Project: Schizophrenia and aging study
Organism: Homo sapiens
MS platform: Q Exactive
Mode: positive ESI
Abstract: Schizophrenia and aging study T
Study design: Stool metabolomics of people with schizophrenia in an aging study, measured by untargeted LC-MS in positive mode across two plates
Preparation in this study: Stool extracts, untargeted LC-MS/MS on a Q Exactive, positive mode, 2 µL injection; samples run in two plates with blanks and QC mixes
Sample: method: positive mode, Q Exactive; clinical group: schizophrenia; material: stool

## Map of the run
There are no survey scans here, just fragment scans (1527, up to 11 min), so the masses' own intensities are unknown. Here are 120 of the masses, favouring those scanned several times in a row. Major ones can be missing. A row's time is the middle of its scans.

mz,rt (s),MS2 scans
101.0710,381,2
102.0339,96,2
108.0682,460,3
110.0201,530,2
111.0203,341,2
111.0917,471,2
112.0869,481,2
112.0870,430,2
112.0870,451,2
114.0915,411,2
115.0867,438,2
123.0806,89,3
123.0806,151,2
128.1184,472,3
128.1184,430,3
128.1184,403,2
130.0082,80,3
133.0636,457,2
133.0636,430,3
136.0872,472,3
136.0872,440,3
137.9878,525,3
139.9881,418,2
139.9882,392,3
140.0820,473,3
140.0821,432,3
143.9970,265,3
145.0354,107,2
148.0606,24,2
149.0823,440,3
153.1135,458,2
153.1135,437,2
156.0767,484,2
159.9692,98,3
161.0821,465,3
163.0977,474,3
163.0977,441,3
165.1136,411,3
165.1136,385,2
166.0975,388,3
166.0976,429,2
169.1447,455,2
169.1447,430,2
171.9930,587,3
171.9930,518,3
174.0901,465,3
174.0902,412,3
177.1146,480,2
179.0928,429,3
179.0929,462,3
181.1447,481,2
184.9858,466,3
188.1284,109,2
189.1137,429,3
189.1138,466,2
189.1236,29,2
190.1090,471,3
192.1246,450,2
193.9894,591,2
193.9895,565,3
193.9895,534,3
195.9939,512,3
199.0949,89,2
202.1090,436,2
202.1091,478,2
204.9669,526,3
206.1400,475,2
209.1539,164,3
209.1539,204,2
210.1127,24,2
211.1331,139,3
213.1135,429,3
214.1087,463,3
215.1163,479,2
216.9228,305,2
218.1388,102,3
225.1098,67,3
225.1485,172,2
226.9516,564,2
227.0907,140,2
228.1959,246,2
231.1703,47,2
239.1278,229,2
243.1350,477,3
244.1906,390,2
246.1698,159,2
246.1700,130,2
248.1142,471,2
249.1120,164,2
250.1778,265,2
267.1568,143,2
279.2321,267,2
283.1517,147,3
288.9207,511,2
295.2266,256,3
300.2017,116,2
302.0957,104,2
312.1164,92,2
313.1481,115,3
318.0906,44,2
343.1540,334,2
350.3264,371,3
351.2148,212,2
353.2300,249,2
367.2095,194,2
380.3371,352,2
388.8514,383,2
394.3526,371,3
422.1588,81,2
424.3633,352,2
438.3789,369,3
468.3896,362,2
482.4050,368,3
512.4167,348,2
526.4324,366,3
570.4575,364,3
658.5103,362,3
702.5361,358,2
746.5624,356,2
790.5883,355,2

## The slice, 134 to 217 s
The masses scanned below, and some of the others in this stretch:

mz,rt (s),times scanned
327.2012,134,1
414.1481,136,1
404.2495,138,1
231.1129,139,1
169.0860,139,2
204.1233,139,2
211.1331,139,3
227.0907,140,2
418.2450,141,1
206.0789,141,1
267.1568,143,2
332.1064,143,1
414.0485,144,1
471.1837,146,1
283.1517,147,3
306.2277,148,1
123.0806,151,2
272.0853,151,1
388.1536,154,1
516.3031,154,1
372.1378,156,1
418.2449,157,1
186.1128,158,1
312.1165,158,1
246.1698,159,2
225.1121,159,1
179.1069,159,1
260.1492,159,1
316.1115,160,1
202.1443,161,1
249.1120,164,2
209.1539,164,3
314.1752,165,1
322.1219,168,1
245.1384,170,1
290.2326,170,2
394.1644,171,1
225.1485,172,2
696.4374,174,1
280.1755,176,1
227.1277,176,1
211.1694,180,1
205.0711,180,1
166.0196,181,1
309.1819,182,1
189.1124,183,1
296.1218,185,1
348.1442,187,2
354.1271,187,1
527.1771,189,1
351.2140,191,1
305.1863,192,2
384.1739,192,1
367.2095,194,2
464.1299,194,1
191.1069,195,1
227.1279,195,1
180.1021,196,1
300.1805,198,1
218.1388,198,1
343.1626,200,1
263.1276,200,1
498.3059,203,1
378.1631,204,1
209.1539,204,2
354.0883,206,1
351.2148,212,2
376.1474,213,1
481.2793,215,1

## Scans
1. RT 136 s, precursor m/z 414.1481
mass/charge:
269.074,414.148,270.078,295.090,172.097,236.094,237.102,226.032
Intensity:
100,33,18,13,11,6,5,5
Ion C21H24N3O4S+, likely [M+H]+ of C21H23N3O4S; structure open. Estimated probability 0.98.
Structure candidates for C21H23N3O4S [M+H]+, most likely first: O=C(O)COCCN1CCN(C2=Nc3ccc(O)cc3Sc3ccccc32)CC1 (in silico) 17% | something else 83%
Assigned peaks: 172.097 C8H14NO3+ | 226.032 C13H8NOS+ | 237.102 C15H13N2O+ | 269.074 C15H13N2OS+ | 295.090 C17H15N2OS+ | 414.148 C21H24N3O4S+ (precursor)

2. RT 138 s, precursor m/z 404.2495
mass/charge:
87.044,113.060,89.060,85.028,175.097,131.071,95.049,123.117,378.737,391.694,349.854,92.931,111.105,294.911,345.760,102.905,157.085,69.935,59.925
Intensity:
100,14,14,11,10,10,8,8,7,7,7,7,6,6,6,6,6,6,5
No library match. Formula: undetermined. By mass alone: 131.071 C6H11O3+, 123.117 C9H15+, 113.060 C6H9O2+, 95.049 C6H7O+, 89.060 C4H9O2+, 87.044 C4H7O2+, 85.028 C4H5O2+.

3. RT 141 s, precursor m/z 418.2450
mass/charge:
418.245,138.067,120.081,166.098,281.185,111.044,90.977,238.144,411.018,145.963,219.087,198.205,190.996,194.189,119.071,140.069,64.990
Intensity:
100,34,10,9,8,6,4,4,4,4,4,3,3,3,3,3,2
Tentatively O=C1CC2(CCCC2)C(O)C(=O)N1CCCCN1CCN(c2ncc(O)cn2)CC1 (C21H31N5O4, [M+H]+). Estimated probability 0.66.
Structure candidates for C21H31N5O4 [M+H]+, most likely first: O=C1CC2(CCCC2)C(O)C(=O)N1CCCCN1CCN(c2ncc(O)cn2)CC1 66% | something else 34%
Assigned peaks: 111.044 C6H7O2+ | 119.071 C5H11O3+ | 120.081 C8H10N+ | 138.067 C6H8N3O+ | 166.098 C8H12N3O+ | 219.087 C10H11N4O2+ | 238.144 C13H20NO3+ | 281.185 C13H23N5O2+• | 418.245 C21H32N5O4+ (precursor)

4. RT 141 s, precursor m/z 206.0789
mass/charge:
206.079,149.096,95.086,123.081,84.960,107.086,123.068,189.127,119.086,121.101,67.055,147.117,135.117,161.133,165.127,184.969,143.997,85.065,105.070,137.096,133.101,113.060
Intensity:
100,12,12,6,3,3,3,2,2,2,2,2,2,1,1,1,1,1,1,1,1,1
Ion formula probably C9H13NNaO3+. Another ion of the same compound would help confirm this. Estimated probability 0.80.
Assigned peaks: 67.055 C5H7+ | 85.065 C5H9O+ | 95.086 C7H11+ | 105.070 C8H9+ | 107.086 C8H11+ | 113.060 C6H9O2+ | 119.086 C9H11+ | 123.068 C7H9NO+• | 123.081 C8H11O+ | 137.096 C9H13O+ | 206.079 C9H13NNaO3+ (precursor)

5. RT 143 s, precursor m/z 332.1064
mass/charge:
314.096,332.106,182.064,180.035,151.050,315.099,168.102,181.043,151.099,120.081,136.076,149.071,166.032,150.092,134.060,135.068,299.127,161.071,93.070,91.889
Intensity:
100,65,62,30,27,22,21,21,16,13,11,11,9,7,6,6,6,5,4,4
Ion C16H18N3O3S+, likely [M+H]+ of C16H17N3O3S; structure open. Estimated probability 0.99.
Assigned peaks: 93.070 C7H9+ | 120.081 C8H10N+ | 134.060 C8H8NO+ | 136.076 C8H10NO+ | 149.071 C8H9N2O+ | 150.092 C9H12NO+ | 151.050 C7H7N2O2+ | 151.099 C9H13NO+• | 161.071 C9H9N2O+ | 166.032 C8H8NOS+ | 168.102 C9H14NO2+ | 180.035 C8H8N2OS+• | 181.043 C8H9N2OS+ | 182.064 C9H12NOS+ | 314.096 C16H16N3O2S+ | 332.106 C16H18N3O3S+ (precursor)

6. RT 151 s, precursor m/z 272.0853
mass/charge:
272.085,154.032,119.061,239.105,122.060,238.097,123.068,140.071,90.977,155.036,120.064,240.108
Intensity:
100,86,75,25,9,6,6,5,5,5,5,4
Likely Cc1c(CSc2nc3ccccc3[nH]2)[nH]ccc1=O (C14H13N3OS, [M+H]+). Estimated probability 0.71.
Structure candidates for C14H13N3OS [M+H]+, most likely first: Cc1c(CSc2nc3ccccc3[nH]2)[nH]ccc1=O 71% | something else 29%
Assigned peaks: 119.061 C7H7N2+ | 122.060 C7H8NO+ | 154.032 C7H8NOS+ | 238.097 C14H12N3O+ | 239.105 C14H13N3O+• | 272.085 C14H14N3OS+ (precursor)

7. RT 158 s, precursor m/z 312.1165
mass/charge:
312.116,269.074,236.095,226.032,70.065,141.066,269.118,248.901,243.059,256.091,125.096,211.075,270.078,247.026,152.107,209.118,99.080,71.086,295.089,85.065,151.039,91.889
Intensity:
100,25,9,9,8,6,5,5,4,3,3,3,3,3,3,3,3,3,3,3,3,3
Ion C17H18N3OS+, likely [M+H]+ of C17H17N3OS; structure open. Estimated probability 0.73.
Structure candidates for C17H17N3OS [M+H]+, most likely first: 6-piperazin-1-ylbenzo[b][1,4]benzothiazepin-2-ol, Oc1ccc2c(c1)Sc1ccccc1C(N1CCNCC1)=N2 44% | 6-piperazin-1-ylbenzo[b][1,4]benzothiazepine 11-oxide, O=S1c2ccccc2N=C(N2CCNCC2)c2ccccc21 4% | Oc1ccc2c(c1)C(N1CCNCC1)=Nc1ccccc1S2 (in silico) 3% | something else 49%
Assigned peaks: 70.065 C4H8N+ | 71.086 C5H11+ | 85.065 C5H9O+ | 99.080 C6H11O+ | 125.096 C8H13O+ | 152.107 C9H14NO+ | 226.032 C13H8NOS+ | 236.095 C15H12N2O+• | 243.059 C13H11N2OS+ | 256.091 C14H14N3S+ | 269.074 C15H13N2OS+ | 312.116 C17H18N3OS+ (precursor)

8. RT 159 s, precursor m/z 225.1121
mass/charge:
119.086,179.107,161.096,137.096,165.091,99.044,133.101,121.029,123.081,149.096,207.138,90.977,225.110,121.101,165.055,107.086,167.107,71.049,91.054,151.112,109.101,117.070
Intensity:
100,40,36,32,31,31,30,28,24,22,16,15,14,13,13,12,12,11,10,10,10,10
Composition C12H17O4+; not identified further. Estimated probability 1.00.
Assigned peaks: 71.049 C4H7O+ | 91.054 C7H7+ | 99.044 C5H7O2+ | 107.086 C8H11+ | 109.101 C8H13+ | 117.070 C9H9+ | 119.086 C9H11+ | 121.029 C7H5O2+ | 121.101 C9H13+ | 123.081 C8H11O+ | 133.101 C10H13+ | 137.096 C9H13O+ | 149.096 C10H13O+ | 151.112 C10H15O+ | 161.096 C11H13O+ | 165.055 C9H9O3+ | 165.091 C10H13O2+ | 167.107 C10H15O2+ | 179.107 C11H15O2+ | 225.110 C12H17O4+ (precursor)

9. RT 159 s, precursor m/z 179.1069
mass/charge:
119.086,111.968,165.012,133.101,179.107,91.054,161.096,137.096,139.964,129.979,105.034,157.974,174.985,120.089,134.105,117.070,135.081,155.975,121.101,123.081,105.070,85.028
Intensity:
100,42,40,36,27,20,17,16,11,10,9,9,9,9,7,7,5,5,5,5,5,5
Composition C11H15O2+; not identified further. Estimated probability 1.00.
Assigned peaks: 85.028 C4H5O2+ | 91.054 C7H7+ | 105.034 C7H5O+ | 105.070 C8H9+ | 117.070 C9H9+ | 119.086 C9H11+ | 121.101 C9H13+ | 123.081 C8H11O+ | 133.101 C10H13+ | 135.081 C9H11O+ | 137.096 C9H13O+ | 161.096 C11H13O+ | 179.107 C11H15O2+ (precursor)

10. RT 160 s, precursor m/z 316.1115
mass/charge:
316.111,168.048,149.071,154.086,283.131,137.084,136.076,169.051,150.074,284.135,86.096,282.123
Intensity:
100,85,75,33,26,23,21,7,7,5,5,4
C16H17N3O2S, [M+H]+: Omeprazole 4-desmethylthioether or an isomer (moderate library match). COc1ccc2[nH]c(SCc3[nH]cc(C)c(=O)c3C)nc2c1.
Assigned peaks: 136.076 C8H10NO+ | 137.084 C8H11NO+• | 149.071 C8H9N2O+ | 168.048 C8H10NOS+ | 282.123 C16H16N3O2+ | 283.131 C16H17N3O2+• | 316.111 C16H18N3O2S+ (precursor)

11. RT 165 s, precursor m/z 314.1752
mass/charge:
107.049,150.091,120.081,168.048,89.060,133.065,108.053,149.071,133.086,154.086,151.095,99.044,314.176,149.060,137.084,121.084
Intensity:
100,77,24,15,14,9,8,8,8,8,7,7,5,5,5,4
Composition C19H24NO3+; not identified further. Estimated probability 1.00.
Assigned peaks: 99.044 C5H7O2+ | 107.049 C7H7O+ | 120.081 C8H10N+ | 133.065 C9H9O+ | 149.060 C9H9O2+ | 150.091 C9H12NO+ | 154.086 C8H12NO2+ | 314.176 C19H24NO3+ (precursor)

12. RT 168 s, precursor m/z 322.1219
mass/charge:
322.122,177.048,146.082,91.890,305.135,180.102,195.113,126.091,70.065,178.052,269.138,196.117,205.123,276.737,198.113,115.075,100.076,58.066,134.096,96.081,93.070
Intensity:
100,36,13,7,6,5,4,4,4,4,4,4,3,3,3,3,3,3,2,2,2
Ion C15H20N3O3S+, likely [M+H]+ of C15H19N3O3S; structure open. This scan alone may not settle the call. Estimated probability 0.91.
Structure candidates for C15H19N3O3S [M+H]+, most likely first: O=C(O)COCCN1CCN(c2nsc3ccccc23)CC1 (in silico) 20% | something else 80%
Assigned peaks: 58.066 C3H8N+ | 70.065 C4H8N+ | 93.070 C7H9+ | 96.081 C6H10N+ | 100.076 C5H10NO+ | 115.075 C6H11O2+ | 126.091 C7H12NO+ | 134.096 C9H12N+ | 146.082 C6H12NO3+ | 177.048 C9H9N2S+ | 180.102 C10H14NO2+ | 195.113 C10H15N2O2+ | 196.117 C11H18NS+ | 198.113 C10H16NO3+ | 205.123 C13H17O2+ | 322.122 C15H20N3O3S+ (precursor)

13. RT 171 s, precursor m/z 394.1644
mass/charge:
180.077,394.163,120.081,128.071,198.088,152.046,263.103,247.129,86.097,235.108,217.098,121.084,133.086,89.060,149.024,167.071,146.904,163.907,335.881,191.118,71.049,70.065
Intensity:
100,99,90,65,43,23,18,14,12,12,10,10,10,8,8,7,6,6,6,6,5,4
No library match. Tentative formulas, best first: C15H28N3O7S+, score 0.40. By mass alone: 167.071 C9H11O3+, 152.046 C6H6N3O2+, 133.086 C6H13O3+, 128.071 C6H10NO2+, 120.081 C8H10N+, 89.060 C4H9O2+, 86.097 C5H12N+, 71.049 C4H7O+. Often a marker: 120.081 (phenylalanine immonium); isomers are possible.

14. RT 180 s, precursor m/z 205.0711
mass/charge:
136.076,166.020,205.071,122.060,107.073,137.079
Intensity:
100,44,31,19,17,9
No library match. Formula: undetermined. By mass alone: 136.076 C8H10NO+, 122.060 C7H8NO+. Often a marker: 136.076 (tyrosine immonium); isomers are possible.

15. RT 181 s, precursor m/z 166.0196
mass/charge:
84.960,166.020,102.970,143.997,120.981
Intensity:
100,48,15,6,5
Likely inorganic or metal-containing ion. Estimated probability 0.80.

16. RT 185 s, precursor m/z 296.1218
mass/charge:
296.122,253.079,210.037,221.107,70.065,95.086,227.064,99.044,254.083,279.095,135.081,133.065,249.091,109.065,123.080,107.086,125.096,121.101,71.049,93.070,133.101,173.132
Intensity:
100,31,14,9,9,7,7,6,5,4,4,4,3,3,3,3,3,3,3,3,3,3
C17H17N3S, seen as [M+H]+; assigned to c1ccc2c(c1)N=C(N1CCNCC1)c1ccccc1S2. Estimated probability 1.00. Likely class: Benzothiazepines.
Structure candidates for C17H17N3S [M+H]+, most likely first: c1ccc2c(c1)N=C(N1CCNCC1)c1ccccc1S2 100% | something else 0%
Assigned peaks: 70.065 C4H8N+ | 93.070 C7H9+ | 95.086 C7H11+ | 107.086 C8H11+ | 121.101 C9H13+ | 133.101 C10H13+ | 210.037 C13H8NS+ | 221.107 C15H13N2+ | 227.064 C13H11N2S+ | 253.079 C15H13N2S+ | 279.095 C17H15N2S+ | 296.122 C17H18N3S+ (precursor)

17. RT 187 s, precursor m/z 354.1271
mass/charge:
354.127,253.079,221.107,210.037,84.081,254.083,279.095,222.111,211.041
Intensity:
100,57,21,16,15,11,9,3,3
Ion C19H20N3O2S+, likely [M+H]+ of C19H19N3O2S; structure open. Estimated probability 0.99.
Structure candidates for C19H19N3O2S [M+H]+, most likely first: O=C(O)CN1CCN(C2=Nc3ccccc3Sc3ccccc32)CC1 (in silico) 20% | something else 80%
Assigned peaks: 84.081 C5H10N+ | 210.037 C13H8NS+ | 221.107 C15H13N2+ | 253.079 C15H13N2S+ | 279.095 C17H15N2S+ | 354.127 C19H20N3O2S+ (precursor)

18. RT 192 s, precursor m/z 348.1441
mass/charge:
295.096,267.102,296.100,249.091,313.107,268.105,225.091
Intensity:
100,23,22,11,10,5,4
Ion C18H22NO6+, likely [M+NH4]+ of C18H18O6; structure open. Estimated probability 0.97.
Structure candidates for C18H18O6 [M+NH4]+, most likely first: O=C(O)CCc1ccc(O)c(-c2cc(CCC(=O)O)ccc2O)c1 21% | 2,2-bis(3-hydroxyphenyl)hexanedioic acid, O=C(O)CCCC(C(=O)O)(c1cccc(O)c1)c1cccc(O)c1 5% | something else 74%
Assigned peaks: 225.091 C15H13O2+ | 249.091 C17H13O2+ | 267.102 C17H15O3+ | 295.096 C18H15O4+ | 313.107 C18H17O5+

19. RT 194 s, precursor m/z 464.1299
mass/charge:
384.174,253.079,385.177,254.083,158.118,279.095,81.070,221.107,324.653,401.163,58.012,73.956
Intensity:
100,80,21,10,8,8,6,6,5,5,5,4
Ion C21H26N3O5S2+, likely [M+H]+ of C21H25N3O5S2; structure open. Estimated probability 0.97. Likely class: Benzothiazepines.
Structure candidates for C21H25N3O5S2 [M+H]+, most likely first: O=S(=O)(O)OCCOCCN1CCN(C2=Nc3ccccc3Sc3ccccc32)CC1 (in silico) 24% | something else 76%
Assigned peaks: 81.070 C6H9+ | 158.118 C8H16NO2+ | 221.107 C15H13N2+ | 253.079 C15H13N2S+ | 279.095 C17H15N2S+ | 384.174 C21H26N3O2S+

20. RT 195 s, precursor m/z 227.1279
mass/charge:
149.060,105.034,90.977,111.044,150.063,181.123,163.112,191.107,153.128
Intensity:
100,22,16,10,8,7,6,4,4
Composition C12H19O4+; not identified further. Possibly formed in the source. Estimated probability 1.00.
Assigned peaks: 105.034 C7H5O+ | 111.044 C6H7O2+ | 149.060 C9H9O2+ | 153.128 C10H17O+ | 163.112 C11H15O+ | 181.123 C11H17O2+ | 191.107 C12H15O2+

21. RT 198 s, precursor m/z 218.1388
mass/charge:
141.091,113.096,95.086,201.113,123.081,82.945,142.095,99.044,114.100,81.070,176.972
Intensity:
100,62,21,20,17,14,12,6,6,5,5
Composition C10H20NO4+; not identified further. Estimated probability 1.00.
Assigned peaks: 81.070 C6H9+ | 95.086 C7H11+ | 99.044 C5H7O2+ | 113.096 C7H13O+ | 123.081 C8H11O+ | 141.091 C8H13O2+ | 201.113 C10H17O4+

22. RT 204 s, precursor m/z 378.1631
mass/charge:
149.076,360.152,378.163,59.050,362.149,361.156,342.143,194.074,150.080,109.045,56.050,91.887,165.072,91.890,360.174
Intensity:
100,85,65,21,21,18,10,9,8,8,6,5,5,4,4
C21H25ClFNO2, [M+H]+: Reduced haloperidol or an isomer (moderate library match). OC(CCCN1CCC(O)(c2ccc(Cl)cc2)CC1)c1ccc(F)cc1.
Assigned peaks: 109.045 C7H6F+ | 149.076 C10H10F+ | 360.152 C21H24ClFNO+ | 378.163 C21H26ClFNO2+ (precursor)

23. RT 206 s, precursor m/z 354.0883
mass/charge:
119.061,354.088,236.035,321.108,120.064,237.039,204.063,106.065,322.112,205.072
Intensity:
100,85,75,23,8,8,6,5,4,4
Likely Cc1c(OCC(F)(F)F)ccnc1CSc1nc2ccccc2[nH]1 (C16H14F3N3OS, [M+H]+). Estimated probability 0.82.
Structure candidates for C16H14F3N3OS [M+H]+, most likely first: Cc1c(OCC(F)(F)F)ccnc1CSc1nc2ccccc2[nH]1 82% | something else 18%
Assigned peaks: 106.065 C7H8N+ | 119.061 C7H7N2+ | 204.063 C9H9F3NO+ | 321.108 C16H14F3N3O+• | 354.088 C16H15F3N3OS+ (precursor)

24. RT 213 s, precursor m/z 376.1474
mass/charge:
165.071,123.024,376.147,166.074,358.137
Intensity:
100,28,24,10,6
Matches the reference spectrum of Haloperidol. Formula C21H23ClFNO2, ion [M+H]+, structure O=C(CCCN1CCC(O)(c2ccc(Cl)cc2)CC1)c1ccc(F)cc1. A positional isomer or stereoisomer could give the same spectrum.
Assigned peaks: 123.024 C7H4FO+ | 165.071 C10H10FO+ | 358.137 C21H22ClFNO+ | 376.147 C21H24ClFNO2+ (precursor)

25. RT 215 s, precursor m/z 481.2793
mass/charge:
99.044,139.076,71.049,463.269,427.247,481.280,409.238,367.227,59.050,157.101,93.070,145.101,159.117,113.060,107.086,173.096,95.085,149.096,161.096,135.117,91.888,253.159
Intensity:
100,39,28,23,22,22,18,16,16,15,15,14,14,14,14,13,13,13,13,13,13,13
Ion formula probably C26H41O8+. Estimated probability 0.84.
Assigned peaks: 59.050 C3H7O+ | 71.049 C4H7O+ | 93.070 C7H9+ | 95.085 C7H11+ | 99.044 C5H7O2+ | 107.086 C8H11+ | 113.060 C6H9O2+ | 135.117 C10H15+ | 139.076 C8H11O2+ | 145.101 C11H13+ | 149.096 C10H13O+ | 157.101 C12H13+ | 159.117 C12H15+ | 161.096 C11H13O+ | 173.096 C12H13O+ | 253.159 C18H21O+ | 367.227 C24H31O3+ | 409.238 C26H33O4+ | 427.247 C26H35O5+ | 463.269 C26H39O7+ | 481.280 C26H41O8+ (precursor)

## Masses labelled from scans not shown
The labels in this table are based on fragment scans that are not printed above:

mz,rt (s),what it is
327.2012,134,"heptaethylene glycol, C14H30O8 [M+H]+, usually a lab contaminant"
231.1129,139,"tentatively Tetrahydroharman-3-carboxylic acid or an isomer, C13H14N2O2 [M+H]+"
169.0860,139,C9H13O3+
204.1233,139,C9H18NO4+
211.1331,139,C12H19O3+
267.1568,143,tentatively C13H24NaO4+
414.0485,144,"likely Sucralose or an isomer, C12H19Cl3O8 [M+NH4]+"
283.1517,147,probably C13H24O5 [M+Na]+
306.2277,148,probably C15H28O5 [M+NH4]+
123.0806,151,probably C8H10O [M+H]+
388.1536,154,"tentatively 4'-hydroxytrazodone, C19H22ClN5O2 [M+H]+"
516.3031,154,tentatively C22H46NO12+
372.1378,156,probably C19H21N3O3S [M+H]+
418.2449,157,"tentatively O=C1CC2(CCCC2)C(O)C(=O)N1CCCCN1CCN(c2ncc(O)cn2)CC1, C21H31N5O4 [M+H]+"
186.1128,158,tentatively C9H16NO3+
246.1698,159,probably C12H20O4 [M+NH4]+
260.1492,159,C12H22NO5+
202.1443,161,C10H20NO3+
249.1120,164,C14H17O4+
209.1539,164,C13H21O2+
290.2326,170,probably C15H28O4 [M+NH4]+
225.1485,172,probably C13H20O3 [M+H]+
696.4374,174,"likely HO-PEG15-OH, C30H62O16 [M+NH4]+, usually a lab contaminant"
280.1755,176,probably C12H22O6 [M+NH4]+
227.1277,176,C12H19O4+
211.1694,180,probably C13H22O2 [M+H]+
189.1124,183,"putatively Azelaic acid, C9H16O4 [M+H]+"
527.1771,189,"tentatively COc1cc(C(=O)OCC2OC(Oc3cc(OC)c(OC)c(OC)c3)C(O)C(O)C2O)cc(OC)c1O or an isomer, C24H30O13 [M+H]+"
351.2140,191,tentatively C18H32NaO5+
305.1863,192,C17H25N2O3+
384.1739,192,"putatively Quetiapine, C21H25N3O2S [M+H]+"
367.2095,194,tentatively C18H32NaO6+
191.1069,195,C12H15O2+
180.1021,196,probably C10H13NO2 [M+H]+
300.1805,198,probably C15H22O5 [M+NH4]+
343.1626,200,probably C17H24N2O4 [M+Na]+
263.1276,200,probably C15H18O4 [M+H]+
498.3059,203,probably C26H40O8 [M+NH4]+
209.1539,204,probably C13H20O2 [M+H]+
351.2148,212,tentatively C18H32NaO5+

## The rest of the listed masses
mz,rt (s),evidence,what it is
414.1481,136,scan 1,probably C21H23N3O4S [M+H]+
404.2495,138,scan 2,not assigned
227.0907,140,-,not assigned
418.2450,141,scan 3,"tentatively O=C1CC2(CCCC2)C(O)C(=O)N1CCCCN1CCN(c2ncc(O)cn2)CC1, C21H31N5O4 [M+H]+"
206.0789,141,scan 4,tentatively C9H13NNaO3+
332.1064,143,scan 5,probably C16H17N3O3S [M+H]+
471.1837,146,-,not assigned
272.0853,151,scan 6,"likely Cc1c(CSc2nc3ccccc3[nH]2)[nH]ccc1=O, C14H13N3OS [M+H]+"
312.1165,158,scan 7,probably C17H17N3OS [M+H]+
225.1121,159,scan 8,C12H17O4+
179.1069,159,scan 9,C11H15O2+
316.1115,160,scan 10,"tentatively Omeprazole 4-desmethylthioether or an isomer, C16H17N3O2S [M+H]+"
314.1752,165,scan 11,C19H24NO3+
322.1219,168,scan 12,probably C15H19N3O3S [M+H]+
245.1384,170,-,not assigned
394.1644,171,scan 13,not assigned
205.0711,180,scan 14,not assigned
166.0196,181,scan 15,probably an inorganic or metal-containing ion
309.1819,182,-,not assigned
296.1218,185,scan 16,"c1ccc2c(c1)N=C(N1CCNCC1)c1ccccc1S2, C17H17N3S [M+H]+"
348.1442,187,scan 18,probably C18H18O6 [M+NH4]+
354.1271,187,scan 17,probably C19H19N3O2S [M+H]+
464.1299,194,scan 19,probably C21H25N3O5S2 [M+H]+
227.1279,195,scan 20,C12H19O4+
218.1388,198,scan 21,C10H20NO4+
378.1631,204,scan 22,"tentatively Reduced haloperidol or an isomer, C21H25ClFNO2 [M+H]+"
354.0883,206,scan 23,"likely Cc1c(OCC(F)(F)F)ccnc1CSc1nc2ccccc2[nH]1, C16H14F3N3OS [M+H]+"
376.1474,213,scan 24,"putatively Haloperidol, C21H23ClFNO2 [M+H]+"
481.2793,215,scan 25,tentatively C26H41O8+